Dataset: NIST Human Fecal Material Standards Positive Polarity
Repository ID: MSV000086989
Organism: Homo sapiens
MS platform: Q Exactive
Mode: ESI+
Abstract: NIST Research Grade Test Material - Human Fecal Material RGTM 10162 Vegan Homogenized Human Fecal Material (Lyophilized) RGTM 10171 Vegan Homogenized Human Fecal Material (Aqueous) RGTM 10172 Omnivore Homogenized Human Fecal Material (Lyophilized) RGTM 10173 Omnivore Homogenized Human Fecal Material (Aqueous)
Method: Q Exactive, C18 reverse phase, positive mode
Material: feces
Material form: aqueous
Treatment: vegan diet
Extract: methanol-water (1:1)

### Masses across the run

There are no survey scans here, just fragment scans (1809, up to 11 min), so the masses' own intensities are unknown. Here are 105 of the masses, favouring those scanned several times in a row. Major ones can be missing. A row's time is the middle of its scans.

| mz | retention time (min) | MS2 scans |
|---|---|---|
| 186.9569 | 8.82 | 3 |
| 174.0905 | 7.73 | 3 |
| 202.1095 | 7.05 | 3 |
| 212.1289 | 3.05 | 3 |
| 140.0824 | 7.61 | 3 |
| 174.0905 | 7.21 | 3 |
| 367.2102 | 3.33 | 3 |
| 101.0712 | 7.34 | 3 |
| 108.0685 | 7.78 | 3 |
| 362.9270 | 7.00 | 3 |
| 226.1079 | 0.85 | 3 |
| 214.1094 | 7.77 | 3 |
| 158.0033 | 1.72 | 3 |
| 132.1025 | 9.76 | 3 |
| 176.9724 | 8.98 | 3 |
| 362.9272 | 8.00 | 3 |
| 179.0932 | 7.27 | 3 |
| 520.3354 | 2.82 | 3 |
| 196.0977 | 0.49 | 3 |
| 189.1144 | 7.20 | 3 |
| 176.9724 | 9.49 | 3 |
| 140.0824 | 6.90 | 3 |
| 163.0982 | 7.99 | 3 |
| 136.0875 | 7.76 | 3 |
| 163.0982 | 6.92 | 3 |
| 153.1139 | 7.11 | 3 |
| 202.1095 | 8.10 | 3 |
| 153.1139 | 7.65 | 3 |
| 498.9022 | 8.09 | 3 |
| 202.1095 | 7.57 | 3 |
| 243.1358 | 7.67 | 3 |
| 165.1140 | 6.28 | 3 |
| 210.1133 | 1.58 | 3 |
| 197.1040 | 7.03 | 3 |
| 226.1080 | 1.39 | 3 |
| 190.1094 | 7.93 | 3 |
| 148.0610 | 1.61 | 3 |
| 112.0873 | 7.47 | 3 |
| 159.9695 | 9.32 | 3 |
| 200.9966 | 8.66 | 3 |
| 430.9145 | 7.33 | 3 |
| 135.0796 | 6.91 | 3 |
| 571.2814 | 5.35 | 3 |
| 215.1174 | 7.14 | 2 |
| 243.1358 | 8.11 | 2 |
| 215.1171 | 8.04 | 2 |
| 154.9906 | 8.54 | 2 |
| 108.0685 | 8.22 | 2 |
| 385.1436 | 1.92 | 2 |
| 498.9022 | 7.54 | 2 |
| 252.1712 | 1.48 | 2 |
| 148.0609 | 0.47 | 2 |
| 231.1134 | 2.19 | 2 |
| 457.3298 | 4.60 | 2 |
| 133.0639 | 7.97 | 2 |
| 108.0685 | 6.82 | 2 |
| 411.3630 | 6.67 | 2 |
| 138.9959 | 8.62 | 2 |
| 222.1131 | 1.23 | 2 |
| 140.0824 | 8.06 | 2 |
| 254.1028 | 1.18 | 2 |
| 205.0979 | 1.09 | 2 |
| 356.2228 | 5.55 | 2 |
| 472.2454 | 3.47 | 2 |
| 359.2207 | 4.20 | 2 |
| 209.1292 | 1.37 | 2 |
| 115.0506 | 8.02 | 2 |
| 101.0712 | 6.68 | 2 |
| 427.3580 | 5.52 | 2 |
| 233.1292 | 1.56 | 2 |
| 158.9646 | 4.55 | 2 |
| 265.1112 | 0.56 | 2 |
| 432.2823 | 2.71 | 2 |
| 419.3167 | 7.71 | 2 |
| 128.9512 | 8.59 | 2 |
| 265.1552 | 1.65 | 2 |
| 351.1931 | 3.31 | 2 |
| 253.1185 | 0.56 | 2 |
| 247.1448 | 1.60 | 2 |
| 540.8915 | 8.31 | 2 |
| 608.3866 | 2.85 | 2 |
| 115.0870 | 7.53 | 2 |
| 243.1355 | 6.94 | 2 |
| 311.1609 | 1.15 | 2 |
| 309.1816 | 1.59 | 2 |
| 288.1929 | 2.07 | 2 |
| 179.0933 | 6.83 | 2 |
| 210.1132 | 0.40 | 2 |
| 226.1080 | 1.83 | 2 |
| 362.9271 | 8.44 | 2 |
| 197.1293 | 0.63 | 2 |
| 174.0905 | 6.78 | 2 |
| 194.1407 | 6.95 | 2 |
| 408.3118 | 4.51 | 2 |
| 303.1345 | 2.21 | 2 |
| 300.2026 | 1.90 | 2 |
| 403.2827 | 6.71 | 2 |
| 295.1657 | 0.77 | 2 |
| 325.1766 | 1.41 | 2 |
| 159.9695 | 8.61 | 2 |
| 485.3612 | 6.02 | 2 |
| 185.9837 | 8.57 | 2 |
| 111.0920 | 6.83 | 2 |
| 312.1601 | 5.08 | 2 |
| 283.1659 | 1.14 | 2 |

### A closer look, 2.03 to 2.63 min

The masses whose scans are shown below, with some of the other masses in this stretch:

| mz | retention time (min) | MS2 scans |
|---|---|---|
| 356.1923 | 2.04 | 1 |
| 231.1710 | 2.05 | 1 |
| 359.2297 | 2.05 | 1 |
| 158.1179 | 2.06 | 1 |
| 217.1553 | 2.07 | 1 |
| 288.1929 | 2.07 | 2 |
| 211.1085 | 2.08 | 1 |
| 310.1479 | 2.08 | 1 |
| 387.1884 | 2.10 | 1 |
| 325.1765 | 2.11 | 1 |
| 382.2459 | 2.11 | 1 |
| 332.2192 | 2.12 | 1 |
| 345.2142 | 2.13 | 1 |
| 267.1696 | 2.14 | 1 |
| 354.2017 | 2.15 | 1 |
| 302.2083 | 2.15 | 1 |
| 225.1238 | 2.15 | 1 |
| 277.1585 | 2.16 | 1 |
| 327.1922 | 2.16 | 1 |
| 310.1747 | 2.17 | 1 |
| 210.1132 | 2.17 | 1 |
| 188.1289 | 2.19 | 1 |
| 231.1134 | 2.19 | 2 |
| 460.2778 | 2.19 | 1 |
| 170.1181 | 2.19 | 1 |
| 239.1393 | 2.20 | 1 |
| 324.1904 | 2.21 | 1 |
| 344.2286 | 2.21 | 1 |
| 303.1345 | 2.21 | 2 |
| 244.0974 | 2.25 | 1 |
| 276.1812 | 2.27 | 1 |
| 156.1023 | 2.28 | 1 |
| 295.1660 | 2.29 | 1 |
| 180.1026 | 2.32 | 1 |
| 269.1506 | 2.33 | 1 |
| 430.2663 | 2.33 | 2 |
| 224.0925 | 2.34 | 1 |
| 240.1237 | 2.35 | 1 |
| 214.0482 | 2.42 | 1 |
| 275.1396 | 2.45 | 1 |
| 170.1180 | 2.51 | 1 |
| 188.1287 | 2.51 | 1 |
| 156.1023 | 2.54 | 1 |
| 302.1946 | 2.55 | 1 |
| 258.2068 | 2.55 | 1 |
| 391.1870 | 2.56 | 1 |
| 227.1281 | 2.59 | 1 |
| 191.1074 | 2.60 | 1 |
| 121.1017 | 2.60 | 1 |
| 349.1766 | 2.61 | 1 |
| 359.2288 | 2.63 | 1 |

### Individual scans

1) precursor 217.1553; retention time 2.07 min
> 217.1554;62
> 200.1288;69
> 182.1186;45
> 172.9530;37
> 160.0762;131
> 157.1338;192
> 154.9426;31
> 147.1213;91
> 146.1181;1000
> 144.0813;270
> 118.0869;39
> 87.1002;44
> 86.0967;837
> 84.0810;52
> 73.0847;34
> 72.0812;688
Likely formula C10H20N2O3 ([M+H]+, ion C10H21N2O3+). Confidence 0.99. Likely class: Carboxylic acids and derivatives.
Structure candidates for C10H20N2O3 [M+H]+, most likely first:
- Valylvaline, CC(C)C(N)C(=O)NC(C(=O)O)C(C)C: 17%
- something else: 83%
Peaks:
- 72.0812 C4H10N+
- 84.0810 C5H10N+
- 86.0967 C5H12N+
- 146.1181 C7H16NO2+ loss of C3H5NO
- 157.1338 C8H17N2O+ loss of C2H4O2
- 182.1186 C10H16NO2+ loss of H2O + NH3
- 200.1288 C10H18NO3+ loss of NH3
- 217.1554 precursor

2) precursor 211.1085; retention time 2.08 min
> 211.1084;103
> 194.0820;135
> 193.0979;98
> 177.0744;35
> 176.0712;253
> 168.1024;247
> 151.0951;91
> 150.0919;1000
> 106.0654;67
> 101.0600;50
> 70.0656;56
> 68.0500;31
Likely formula C10H14N2O3 ([M+H]+, ion C10H15N2O3+). Confidence 0.98.
Structure candidates for C10H14N2O3 [M+H]+, most likely first:
- NC(=O)c1ccn(CCCCC(=O)O)c1 (in silico): 10%
- something else: 90%
Peaks:
- 70.0656 C4H8N+
- 101.0600 C5H9O2+
- 106.0654 C7H8N+
- 150.0919 C9H12NO+ loss of CH3NO2
- 168.1024 C9H14NO2+ loss of HNCO
- 176.0712 C10H10NO2+ loss of H2O + NH3
- 193.0979 C10H13N2O2+ loss of H2O
- 194.0820 C10H12NO3+ loss of NH3
- 211.1084 precursor

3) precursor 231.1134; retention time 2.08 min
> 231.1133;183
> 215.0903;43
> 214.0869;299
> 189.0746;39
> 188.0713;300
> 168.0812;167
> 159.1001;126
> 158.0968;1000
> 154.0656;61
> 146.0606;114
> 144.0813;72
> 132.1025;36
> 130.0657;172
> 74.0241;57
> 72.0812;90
Putatively Tetrahydroharman-3-carboxylic acid (C13H14N2O2, [M+H]+): C(=O)(O)C1Cc2c([nH]c3ccccc23)C(C)N1. (Harmala alkaloids).
Peaks:
- 74.0241 C2H4NO2+
- 130.0657 C9H8N+ indolylmethyl (quinolinium)
- 144.0813 C10H10N+ loss of C3H5NO2
- 146.0606 C9H8NO+ loss of C4H7NO
- 154.0656 C11H8N+ loss of C2H7NO2
- 158.0968 C11H12N+ loss of C2H3NO2
- 168.0812 C12H10N+ loss of CH5NO2
- 188.0713 C11H10NO2+ loss of C2H5N
- 214.0869 C13H12NO2+ loss of NH3
- 231.1133 precursor

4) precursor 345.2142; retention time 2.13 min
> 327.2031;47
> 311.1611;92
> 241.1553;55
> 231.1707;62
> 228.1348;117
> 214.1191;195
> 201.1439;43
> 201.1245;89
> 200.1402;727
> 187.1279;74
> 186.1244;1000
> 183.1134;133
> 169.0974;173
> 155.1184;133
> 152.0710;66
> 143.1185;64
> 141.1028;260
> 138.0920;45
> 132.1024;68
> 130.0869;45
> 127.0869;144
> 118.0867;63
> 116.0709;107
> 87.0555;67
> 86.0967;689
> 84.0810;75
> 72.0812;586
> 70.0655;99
Likely formula C15H28N4O5 ([M+H]+, ion C15H29N4O5+). Confidence 1.00.
Peaks:
- 70.0655 C4H8N+
- 72.0812 C4H10N+
- 84.0810 C5H10N+
- 86.0967 C5H12N+
- 87.0555 C3H7N2O+
- 116.0709 C5H10NO2+
- 118.0867 C5H12NO2+
- 127.0869 C6H11N2O+
- 130.0869 C6H12NO2+
- 132.1024 C6H14NO2+
- 138.0920 C8H12NO+
- 141.1028 C7H13N2O+
- 143.1185 C7H15N2O+
- 152.0710 C8H10NO2+
- 155.1184 C8H15N2O+
- 169.0974 C8H13N2O2+
- 183.1134 C9H15N2O2+
- 186.1244 C8H16N3O2+
- 200.1402 C9H18N3O2+
- 201.1245 C9H17N2O3+
- 214.1191 C9H16N3O3+
- 228.1348 C10H18N3O3+
- 231.1707 C11H23N2O3+
- 241.1553 C12H21N2O3+
- 327.2031 C15H27N4O4+ loss of H2O

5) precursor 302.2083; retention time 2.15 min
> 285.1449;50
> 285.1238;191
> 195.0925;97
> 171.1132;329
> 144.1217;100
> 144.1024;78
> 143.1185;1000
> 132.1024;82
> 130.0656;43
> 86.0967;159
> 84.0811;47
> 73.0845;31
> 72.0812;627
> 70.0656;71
Likely formula C14H27N3O4 ([M+H]+, ion C14H28N3O4+). Confidence 0.97.
Structure candidates for C14H27N3O4 [M+H]+, most likely first:
- Ala-Val-Ile, CCC(C)C(NC(=O)C(NC(=O)C(C)N)C(C)C)C(=O)O: 17%
- Ala-Val-Leu, CC(C)CC(NC(=O)C(NC(=O)C(C)N)C(C)C)C(=O)O: 12%
- something else: 71%
Peaks:
- 70.0656 C4H8N+
- 72.0812 C4H10N+
- 84.0811 C5H10N+
- 86.0967 C5H12N+
- 130.0656 C9H8N+
- 132.1024 C6H14NO2+
- 143.1185 C7H15N2O+
- 144.1024 C7H14NO2+
- 171.1132 C8H15N2O2+

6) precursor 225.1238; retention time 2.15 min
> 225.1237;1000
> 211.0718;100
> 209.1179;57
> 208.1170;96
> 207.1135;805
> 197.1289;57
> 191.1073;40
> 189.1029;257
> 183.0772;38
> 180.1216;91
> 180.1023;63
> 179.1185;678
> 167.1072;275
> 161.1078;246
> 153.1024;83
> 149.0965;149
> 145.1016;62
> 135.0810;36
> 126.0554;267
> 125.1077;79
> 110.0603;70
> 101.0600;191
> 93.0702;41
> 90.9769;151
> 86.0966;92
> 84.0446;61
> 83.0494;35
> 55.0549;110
The ion is C11H17N2O3+. Confidence 1.00.
Peaks:
- 55.0549 C4H7+
- 83.0494 C5H7O+
- 84.0446 C4H6NO+
- 86.0966 C5H12N+
- 93.0702 C7H9+
- 101.0600 C5H9O2+
- 110.0603 C6H8NO+
- 125.1077 C7H13N2+
- 126.0554 C6H8NO2+ loss of C5H9NO
- 135.0810 C9H11O+ loss of C2H6N2O2
- 149.0965 C10H13O+ loss of CH4N2O2
- 153.1024 C8H13N2O+ loss of C3H4O2
- 161.1078 C10H13N2+ loss of CH2O2 + H2O
- 167.1072 C10H15O2+ loss of CH2N2O
- 179.1185 C10H15N2O+ loss of CH2O2
- 180.1023 C10H14NO2+ loss of CH3NO
- 183.0772 C8H11N2O3+ loss of C3H6
- 189.1029 C11H13N2O+ loss of 2 H2O
- 197.1289 C10H17N2O2+ loss of CO
- 207.1135 C11H15N2O2+ loss of H2O
- 225.1237 precursor

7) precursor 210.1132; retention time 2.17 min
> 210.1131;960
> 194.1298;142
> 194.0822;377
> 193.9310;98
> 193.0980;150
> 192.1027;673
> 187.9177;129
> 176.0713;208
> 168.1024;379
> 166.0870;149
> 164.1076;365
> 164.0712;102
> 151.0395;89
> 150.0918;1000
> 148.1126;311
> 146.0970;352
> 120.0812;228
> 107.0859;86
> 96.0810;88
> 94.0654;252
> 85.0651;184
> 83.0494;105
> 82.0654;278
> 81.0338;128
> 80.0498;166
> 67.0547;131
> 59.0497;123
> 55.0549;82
The ion is C11H16NO3+. Confidence 0.97.
Peaks:
- 55.0549 C4H7+
- 59.0497 C3H7O+
- 67.0547 C5H7+
- 80.0498 C5H6N+
- 81.0338 C5H5O+
- 82.0654 C5H8N+
- 83.0494 C5H7O+
- 85.0651 C5H9O+
- 94.0654 C6H8N+
- 96.0810 C6H10N+
- 107.0859 C8H11+
- 120.0812 C8H10N+ loss of C3H6O3
- 146.0970 C10H12N+ loss of CH2O2 + H2O
- 148.1126 C10H14N+ loss of CH2O3
- 150.0918 C9H12NO+ loss of C2H4O2
- 151.0395 C8H7O3+ loss of C3H9N
- 164.0712 C9H10NO2+ loss of C2H6O
- 164.1076 C10H14NO+ loss of CH2O2
- 166.0870 C9H12NO2+ loss of C2H4O
- 168.1024 C9H14NO2+ loss of C2H2O
- 176.0713 C10H10NO2+
- 192.1027 C11H14NO2+ loss of H2O
- 194.0822 C10H12NO3+ loss of CH4
- 210.1131 precursor

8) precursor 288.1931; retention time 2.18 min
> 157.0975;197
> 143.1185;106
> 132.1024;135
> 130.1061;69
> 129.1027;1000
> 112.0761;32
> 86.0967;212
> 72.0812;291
Likely formula C13H25N3O4 ([M+H]+, ion C13H26N3O4+). Confidence 1.00. Likely class: Carboxylic acids and derivatives.
Structure candidates for C13H25N3O4 [M+H]+, most likely first:
- Gly-Val-Leu, CC(C)CC(NC(=O)C(NC(=O)CN)C(C)C)C(=O)O: 32%
- Gly-Val-Ile, CCC(C)C(NC(=O)C(NC(=O)CN)C(C)C)C(=O)O: 7%
- something else: 61%
Peaks:
- 72.0812 C4H10N+
- 86.0967 C5H12N+
- 129.1027 C6H13N2O+
- 132.1024 C6H14NO2+
- 143.1185 C7H15N2O+
- 157.0975 C7H13N2O2+

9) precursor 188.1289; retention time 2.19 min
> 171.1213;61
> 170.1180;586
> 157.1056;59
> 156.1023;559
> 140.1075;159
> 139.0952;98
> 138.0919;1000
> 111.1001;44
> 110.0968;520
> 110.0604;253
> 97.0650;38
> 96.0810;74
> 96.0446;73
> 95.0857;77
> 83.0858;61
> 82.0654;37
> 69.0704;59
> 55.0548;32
Likely formula C9H17NO3 ([M+H]+, ion C9H18NO3+). Confidence 0.99.
Peaks:
- 69.0704 C5H9+
- 83.0858 C6H11+
- 95.0857 C7H11+ loss of C2H7NO3
- 96.0446 C5H6NO+
- 96.0810 C6H10N+ loss of C3H8O3
- 110.0604 C6H8NO+
- 110.0968 C7H12N+ loss of C2H6O3
- 138.0919 C8H12NO+
- 140.1075 C8H14NO+ loss of CH4O2
- 156.1023 C8H14NO2+ loss of CH4O
- 170.1180 C9H16NO2+ loss of H2O

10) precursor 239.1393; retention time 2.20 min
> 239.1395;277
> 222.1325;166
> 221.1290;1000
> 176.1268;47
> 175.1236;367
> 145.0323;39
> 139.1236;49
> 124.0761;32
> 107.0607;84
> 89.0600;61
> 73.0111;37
Likely formula C12H18N2O3 ([M+H]+, ion C12H19N2O3+). Confidence 0.97.
Peaks:
- 107.0607 C6H7N2+
- 139.1236 C8H15N2+
- 175.1236 C11H15N2+ loss of CH2O2 + H2O
- 221.1290 C12H17N2O2+ loss of H2O
- 239.1395 precursor

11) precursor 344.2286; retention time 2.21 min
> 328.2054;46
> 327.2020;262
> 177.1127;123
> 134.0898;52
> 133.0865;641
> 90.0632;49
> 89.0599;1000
C14H30O8, seen as [M+NH4]+; assigned to heptaethylene glycol, OCCOCCOCCOCCOCCOCCOCCO. Confidence 0.96. Likely class: Organooxygen compounds.
Structure candidates for C14H30O8 [M+NH4]+, most likely first:
- heptaethylene glycol, OCCOCCOCCOCCOCCOCCOCCO: 96%
- something else: 4%
Peaks:
- 89.0599 C4H9O2+ from *CCOCCO
- 133.0865 C6H13O3+ from *CCOCCOCCO
- 177.1127 C8H17O4+ from *CCOCCOCCOCCO
- 327.2020 C14H31O8+ loss of NH3

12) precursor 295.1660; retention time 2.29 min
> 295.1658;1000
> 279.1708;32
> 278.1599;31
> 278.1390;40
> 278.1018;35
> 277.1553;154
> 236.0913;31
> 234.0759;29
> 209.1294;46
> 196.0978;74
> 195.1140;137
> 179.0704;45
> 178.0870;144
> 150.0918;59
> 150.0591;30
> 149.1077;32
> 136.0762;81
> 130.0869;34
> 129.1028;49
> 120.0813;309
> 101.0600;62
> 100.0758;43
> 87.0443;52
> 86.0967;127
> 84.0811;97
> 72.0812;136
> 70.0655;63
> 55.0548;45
The ion is C15H23N2O4+. Confidence 0.99.
Peaks:
- 55.0548 C4H7+
- 70.0655 C4H8N+
- 72.0812 C4H10N+
- 84.0811 C5H10N+
- 86.0967 C5H12N+
- 87.0443 C4H7O2+
- 100.0758 C5H10NO+
- 101.0600 C5H9O2+
- 120.0813 C8H10N+
- 129.1028 C6H13N2O+
- 130.0869 C6H12NO2+
- 136.0762 C8H10NO+
- 149.1077 C9H13N2+
- 150.0918 C9H12NO+
- 178.0870 C10H12NO2+
- 179.0704 C10H11O3+
- 195.1140 C10H15N2O2+
- 196.0978 C10H14NO3+ loss of C5H9NO
- 209.1294 C11H17N2O2+ loss of C4H6O2
- 277.1553 C15H21N2O3+ loss of H2O
- 278.1390 C15H20NO4+ loss of NH3
- 295.1658 precursor

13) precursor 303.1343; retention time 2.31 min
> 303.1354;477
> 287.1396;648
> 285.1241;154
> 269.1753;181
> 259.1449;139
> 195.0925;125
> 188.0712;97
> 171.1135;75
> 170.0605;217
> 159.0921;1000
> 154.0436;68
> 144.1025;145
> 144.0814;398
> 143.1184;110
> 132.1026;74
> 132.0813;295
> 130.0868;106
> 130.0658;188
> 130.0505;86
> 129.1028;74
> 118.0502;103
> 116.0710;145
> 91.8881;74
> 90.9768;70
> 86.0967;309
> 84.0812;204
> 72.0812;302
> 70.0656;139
Likely formula C16H18N2O4 ([M+H]+, ion C16H19N2O4+). Confidence 0.76.
Structure candidates for C16H18N2O4 [M+H]+, most likely first:
- CC(=O)CCC(=O)NC(Cc1c[nH]c2ccccc12)C(=O)O (in silico): 7%
- 3-(1H-indol-3-yl)-2-(5-oxopentanoylamino)propanoic acid, O=CCCCC(=O)NC(Cc1c[nH]c2ccccc12)C(=O)O: 3%
- something else: 90%
Peaks:
- 70.0656 C4H8N+
- 72.0812 C4H10N+
- 84.0812 C5H10N+
- 86.0967 C5H12N+
- 116.0710 C5H10NO2+
- 118.0502 C4H8NO3+
- 129.1028 C6H13N2O+
- 130.0505 C5H8NO3+
- 130.0658 C9H8N+
- 130.0868 C6H12NO2+
- 132.0813 C9H10N+
- 132.1026 C6H14NO2+
- 144.0814 C10H10N+
- 144.1025 C7H14NO2+
- 159.0921 C10H11N2+
- 170.0605 C11H8NO+
- 171.1135 C8H15N2O2+
- 188.0712 C11H10NO2+
- 195.0925 C13H11N2+
- 259.1449 C15H19N2O2+ loss of CO2
- 285.1241 C16H17N2O3+ loss of H2O
- 303.1354 precursor

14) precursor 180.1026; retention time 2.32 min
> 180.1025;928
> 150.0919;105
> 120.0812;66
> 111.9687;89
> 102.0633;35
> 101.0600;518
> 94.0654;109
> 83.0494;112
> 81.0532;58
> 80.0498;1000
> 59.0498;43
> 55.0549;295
The ion is C10H14NO2+. Confidence 0.99.
Peaks:
- 55.0549 C4H7+
- 59.0498 C3H7O+
- 80.0498 C5H6N+
- 83.0494 C5H7O+ loss of C5H7NO
- 94.0654 C6H8N+ loss of C4H6O2
- 101.0600 C5H9O2+ loss of C5H5N
- 120.0812 C8H10N+ loss of C2H4O2
- 150.0919 C9H12NO+ loss of CH2O
- 180.1025 precursor

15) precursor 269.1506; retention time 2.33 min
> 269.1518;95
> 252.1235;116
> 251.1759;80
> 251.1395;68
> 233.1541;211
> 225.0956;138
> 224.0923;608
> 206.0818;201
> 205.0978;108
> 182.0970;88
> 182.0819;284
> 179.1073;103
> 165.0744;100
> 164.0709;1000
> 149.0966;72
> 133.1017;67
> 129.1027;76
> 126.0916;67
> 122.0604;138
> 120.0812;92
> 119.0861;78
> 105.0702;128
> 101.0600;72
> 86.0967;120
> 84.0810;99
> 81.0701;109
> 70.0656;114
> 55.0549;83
Likely formula C13H17NO4 ([M+NH4]+, ion C13H21N2O4+). Confidence 0.86.
Peaks:
- 55.0549 C4H7+
- 70.0656 C4H8N+
- 81.0701 C6H9+
- 84.0810 C5H10N+
- 86.0967 C5H12N+
- 101.0600 C5H9O2+
- 105.0702 C8H9+
- 119.0861 C9H11+
- 120.0812 C8H10N+
- 122.0604 C7H8NO+
- 126.0916 C7H12NO+
- 129.1027 C6H13N2O+
- 133.1017 C10H13+
- 149.0966 C10H13O+
- 164.0709 C9H10NO2+
- 179.1073 C11H15O2+ loss of C2H6N2O2
- 182.0819 C9H12NO3+ loss of C4H9NO
- 205.0978 C11H13N2O2+
- 206.0818 C11H12NO3+
- 224.0923 C11H14NO4+ loss of C2H7N
- 251.1395 C13H19N2O3+ loss of H2O
- 252.1235 C13H18NO4+ loss of NH3
- 269.1518 precursor

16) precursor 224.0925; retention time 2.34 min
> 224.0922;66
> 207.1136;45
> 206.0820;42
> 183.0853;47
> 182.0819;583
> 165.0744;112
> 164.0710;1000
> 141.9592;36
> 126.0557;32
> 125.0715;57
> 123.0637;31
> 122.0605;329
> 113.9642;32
The ion is C11H14NO4+. Confidence 1.00. Likely class: Phenylpropanoic acids.
Peaks:
- 122.0605 C7H8NO+
- 164.0710 C9H10NO2+ loss of C2H4O2
- 182.0819 C9H12NO3+ loss of C2H2O
- 206.0820 C11H12NO3+ loss of H2O
- 224.0922 precursor

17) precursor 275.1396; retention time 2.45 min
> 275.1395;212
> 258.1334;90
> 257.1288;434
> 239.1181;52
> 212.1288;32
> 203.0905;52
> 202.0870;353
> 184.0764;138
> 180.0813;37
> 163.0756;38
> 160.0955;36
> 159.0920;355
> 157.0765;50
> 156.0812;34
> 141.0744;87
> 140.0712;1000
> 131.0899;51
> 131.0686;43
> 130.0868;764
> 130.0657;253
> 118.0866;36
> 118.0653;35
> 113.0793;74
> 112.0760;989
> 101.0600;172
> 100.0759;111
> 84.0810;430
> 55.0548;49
Likely formula C15H18N2O3 ([M+H]+, ion C15H19N2O3+). Confidence 0.91.
Peaks:
- 55.0548 C4H7+
- 84.0810 C5H10N+
- 100.0759 C5H10NO+
- 101.0600 C5H9O2+
- 112.0760 C6H10NO+
- 130.0657 C9H8N+
- 130.0868 C6H12NO2+
- 140.0712 C7H10NO2+
- 157.0765 C10H9N2+
- 159.0920 C10H11N2+
- 184.0764 C12H10NO+ loss of C3H9NO2
- 202.0870 C12H12NO2+ loss of C3H7NO
- 239.1181 C15H15N2O+ loss of 2 H2O
- 257.1288 C15H17N2O2+ loss of H2O
- 275.1395 precursor

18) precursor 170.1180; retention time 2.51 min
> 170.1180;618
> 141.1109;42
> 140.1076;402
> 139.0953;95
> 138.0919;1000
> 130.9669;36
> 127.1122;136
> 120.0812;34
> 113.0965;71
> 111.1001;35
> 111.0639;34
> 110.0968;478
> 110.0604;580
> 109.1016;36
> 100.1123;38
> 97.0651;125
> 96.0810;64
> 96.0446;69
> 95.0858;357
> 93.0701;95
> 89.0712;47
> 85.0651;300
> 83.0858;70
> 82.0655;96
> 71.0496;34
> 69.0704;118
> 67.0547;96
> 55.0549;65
The ion is C9H16NO2+. Confidence 1.00.
Peaks:
- 55.0549 C4H7+
- 67.0547 C5H7+
- 69.0704 C5H9+
- 82.0655 C5H8N+ loss of C4H8O2
- 83.0858 C6H11+ loss of C3H5NO2
- 85.0651 C5H9O+ loss of C4H7NO
- 93.0701 C7H9+ loss of C2H7NO2
- 95.0858 C7H11+ loss of C2H5NO2
- 96.0446 C5H6NO+ loss of C4H10O
- 96.0810 C6H10N+ loss of C3H6O2
- 97.0651 C6H9O+ loss of C3H7NO
- 110.0604 C6H8NO+ loss of C3H8O
- 110.0968 C7H12N+ loss of C2H4O2
- 113.0965 C7H13O+ loss of C2H3NO
- 127.1122 C8H15O+ loss of HNCO
- 138.0919 C8H12NO+ loss of CH4O
- 140.1076 C8H14NO+ loss of CH2O
- 170.1180 precursor

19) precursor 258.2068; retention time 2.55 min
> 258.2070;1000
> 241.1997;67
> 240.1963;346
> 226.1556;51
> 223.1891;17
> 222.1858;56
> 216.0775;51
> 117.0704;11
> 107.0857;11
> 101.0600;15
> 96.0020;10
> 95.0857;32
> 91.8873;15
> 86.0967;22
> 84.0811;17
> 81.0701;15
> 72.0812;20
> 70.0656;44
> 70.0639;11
Likely formula C14H27NO3 ([M+H]+, ion C14H28NO3+). Confidence 0.88.
Peaks:
- 70.0656 C4H8N+
- 72.0812 C4H10N+
- 81.0701 C6H9+
- 84.0811 C5H10N+
- 86.0967 C5H12N+
- 95.0857 C7H11+
- 101.0600 C5H9O2+
- 222.1858 C14H24NO+ loss of 2 H2O
- 240.1963 C14H26NO2+ loss of H2O
- 258.2070 precursor

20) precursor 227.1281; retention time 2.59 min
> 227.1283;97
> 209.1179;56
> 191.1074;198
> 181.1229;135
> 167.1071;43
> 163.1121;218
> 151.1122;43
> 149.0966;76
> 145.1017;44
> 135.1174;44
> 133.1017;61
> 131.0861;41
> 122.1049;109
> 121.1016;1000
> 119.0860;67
The ion is C12H19O4+. Confidence 1.00.
Peaks:
- 119.0860 C9H11+
- 121.1016 C9H13+
- 131.0861 C10H11+
- 133.1017 C10H13+ loss of C2H6O4
- 135.1174 C10H15+ loss of C2H4O4
- 145.1017 C11H13+
- 149.0966 C10H13O+ loss of C2H6O3
- 151.1122 C10H15O+ loss of C2H4O3
- 163.1121 C11H15O+ loss of CH2O2 + H2O
- 167.1071 C10H15O2+ loss of C2H4O2
- 181.1229 C11H17O2+ loss of CH2O2
- 191.1074 C12H15O2+ loss of 2 H2O
- 209.1179 C12H17O3+ loss of H2O
- 227.1283 precursor

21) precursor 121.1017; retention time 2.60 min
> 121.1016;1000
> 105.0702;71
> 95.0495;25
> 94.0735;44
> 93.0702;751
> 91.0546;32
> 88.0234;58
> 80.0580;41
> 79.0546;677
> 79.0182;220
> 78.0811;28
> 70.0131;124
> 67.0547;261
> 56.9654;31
The ion is C9H13+. Confidence 0.93.
Peaks:
- 67.0547 C5H7+ loss of C4H6
- 79.0546 C6H7+ loss of C3H6
- 91.0546 C7H7+ loss of C2H6
- 93.0702 C7H9+ loss of C2H4
- 105.0702 C8H9+ loss of CH4
- 121.1016 precursor

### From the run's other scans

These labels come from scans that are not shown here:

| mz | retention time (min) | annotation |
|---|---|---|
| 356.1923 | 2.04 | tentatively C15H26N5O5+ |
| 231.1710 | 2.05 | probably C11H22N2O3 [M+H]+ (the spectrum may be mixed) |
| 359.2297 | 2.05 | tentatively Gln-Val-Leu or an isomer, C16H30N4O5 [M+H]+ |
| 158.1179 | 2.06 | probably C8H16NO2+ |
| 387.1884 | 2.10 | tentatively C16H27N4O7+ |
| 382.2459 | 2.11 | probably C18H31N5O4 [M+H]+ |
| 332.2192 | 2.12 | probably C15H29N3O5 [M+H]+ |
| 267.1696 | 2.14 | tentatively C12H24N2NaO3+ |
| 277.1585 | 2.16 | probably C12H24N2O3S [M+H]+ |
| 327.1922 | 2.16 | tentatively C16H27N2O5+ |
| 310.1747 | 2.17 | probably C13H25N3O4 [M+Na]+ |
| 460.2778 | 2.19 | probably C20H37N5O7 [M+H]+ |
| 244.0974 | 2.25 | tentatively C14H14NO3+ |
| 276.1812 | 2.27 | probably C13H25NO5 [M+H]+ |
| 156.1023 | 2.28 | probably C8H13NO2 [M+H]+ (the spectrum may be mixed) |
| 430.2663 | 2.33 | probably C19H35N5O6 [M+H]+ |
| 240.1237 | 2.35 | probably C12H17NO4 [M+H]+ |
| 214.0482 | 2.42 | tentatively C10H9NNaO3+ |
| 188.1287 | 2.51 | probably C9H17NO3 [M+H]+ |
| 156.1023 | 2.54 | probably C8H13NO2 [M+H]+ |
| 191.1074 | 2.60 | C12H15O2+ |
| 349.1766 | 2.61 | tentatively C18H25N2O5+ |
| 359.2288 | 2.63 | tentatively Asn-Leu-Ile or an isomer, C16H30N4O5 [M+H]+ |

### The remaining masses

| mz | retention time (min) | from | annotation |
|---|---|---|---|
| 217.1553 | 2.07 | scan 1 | probably C10H20N2O3 [M+H]+ |
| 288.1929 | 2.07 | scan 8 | probably C13H25N3O4 [M+H]+ |
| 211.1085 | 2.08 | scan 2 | probably C10H14N2O3 [M+H]+ |
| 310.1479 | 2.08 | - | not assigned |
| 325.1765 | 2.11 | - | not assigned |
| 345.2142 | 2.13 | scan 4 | probably C15H28N4O5 [M+H]+ |
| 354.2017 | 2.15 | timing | probably [M+Na]+ of the molecule that gives 332.2192 (C15H29N3O5) |
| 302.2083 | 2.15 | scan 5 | probably C14H27N3O4 [M+H]+ |
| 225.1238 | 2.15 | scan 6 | C11H17N2O3+ |
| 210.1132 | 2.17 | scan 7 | C11H16NO3+ |
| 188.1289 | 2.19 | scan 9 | probably C9H17NO3 [M+H]+ |
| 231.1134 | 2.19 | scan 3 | putatively Tetrahydroharman-3-carboxylic acid, C13H14N2O2 [M+H]+ |
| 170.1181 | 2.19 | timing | probably [M+H-H2O]+ of the molecule that gives 188.1289 (C9H17NO3) |
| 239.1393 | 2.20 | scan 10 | probably C12H18N2O3 [M+H]+ |
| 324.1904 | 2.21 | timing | probably [M+Na]+ of the molecule that gives 302.2083 (C14H27N3O4) |
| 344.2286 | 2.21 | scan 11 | heptaethylene glycol, C14H30O8 [M+NH4]+, usually a lab contaminant |
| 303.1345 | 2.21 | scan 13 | probably C16H18N2O4 [M+H]+ |
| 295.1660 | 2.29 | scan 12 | C15H23N2O4+ |
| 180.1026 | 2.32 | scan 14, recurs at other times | C10H14NO2+ (perhaps background, or a peak's tail) |
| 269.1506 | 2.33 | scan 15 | probably C13H17NO4 [M+NH4]+ |
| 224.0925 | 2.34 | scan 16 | C11H14NO4+ |
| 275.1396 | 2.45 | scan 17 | probably C15H18N2O3 [M+H]+ |
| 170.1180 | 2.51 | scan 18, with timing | probably [M+H-H2O]+ of the molecule that gives 188.1287 (C9H17NO3) |
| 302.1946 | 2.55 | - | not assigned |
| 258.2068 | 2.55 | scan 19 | probably C14H27NO3 [M+H]+ |
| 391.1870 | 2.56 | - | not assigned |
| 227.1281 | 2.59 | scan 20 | C12H19O4+ |
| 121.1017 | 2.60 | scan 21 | C9H13+ |

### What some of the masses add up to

- At 2.12 min, 2 masses probably come from one molecule, C15H29N3O5: 332.2192 [M+H]+ and 354.2017 [M+Na]+.
- At 2.15 min, 2 masses probably come from one molecule, C14H27N3O4: 302.2083 [M+H]+ and 324.1904 [M+Na]+.
- At 2.19 min, 2 masses probably come from one molecule, C9H17NO3: 188.1289 [M+H]+ and 170.1181 [M+H-H2O]+.
- At 2.51 min, 2 masses probably come from one molecule, C9H17NO3: 188.1287 [M+H]+ and 170.1180 [M+H-H2O]+.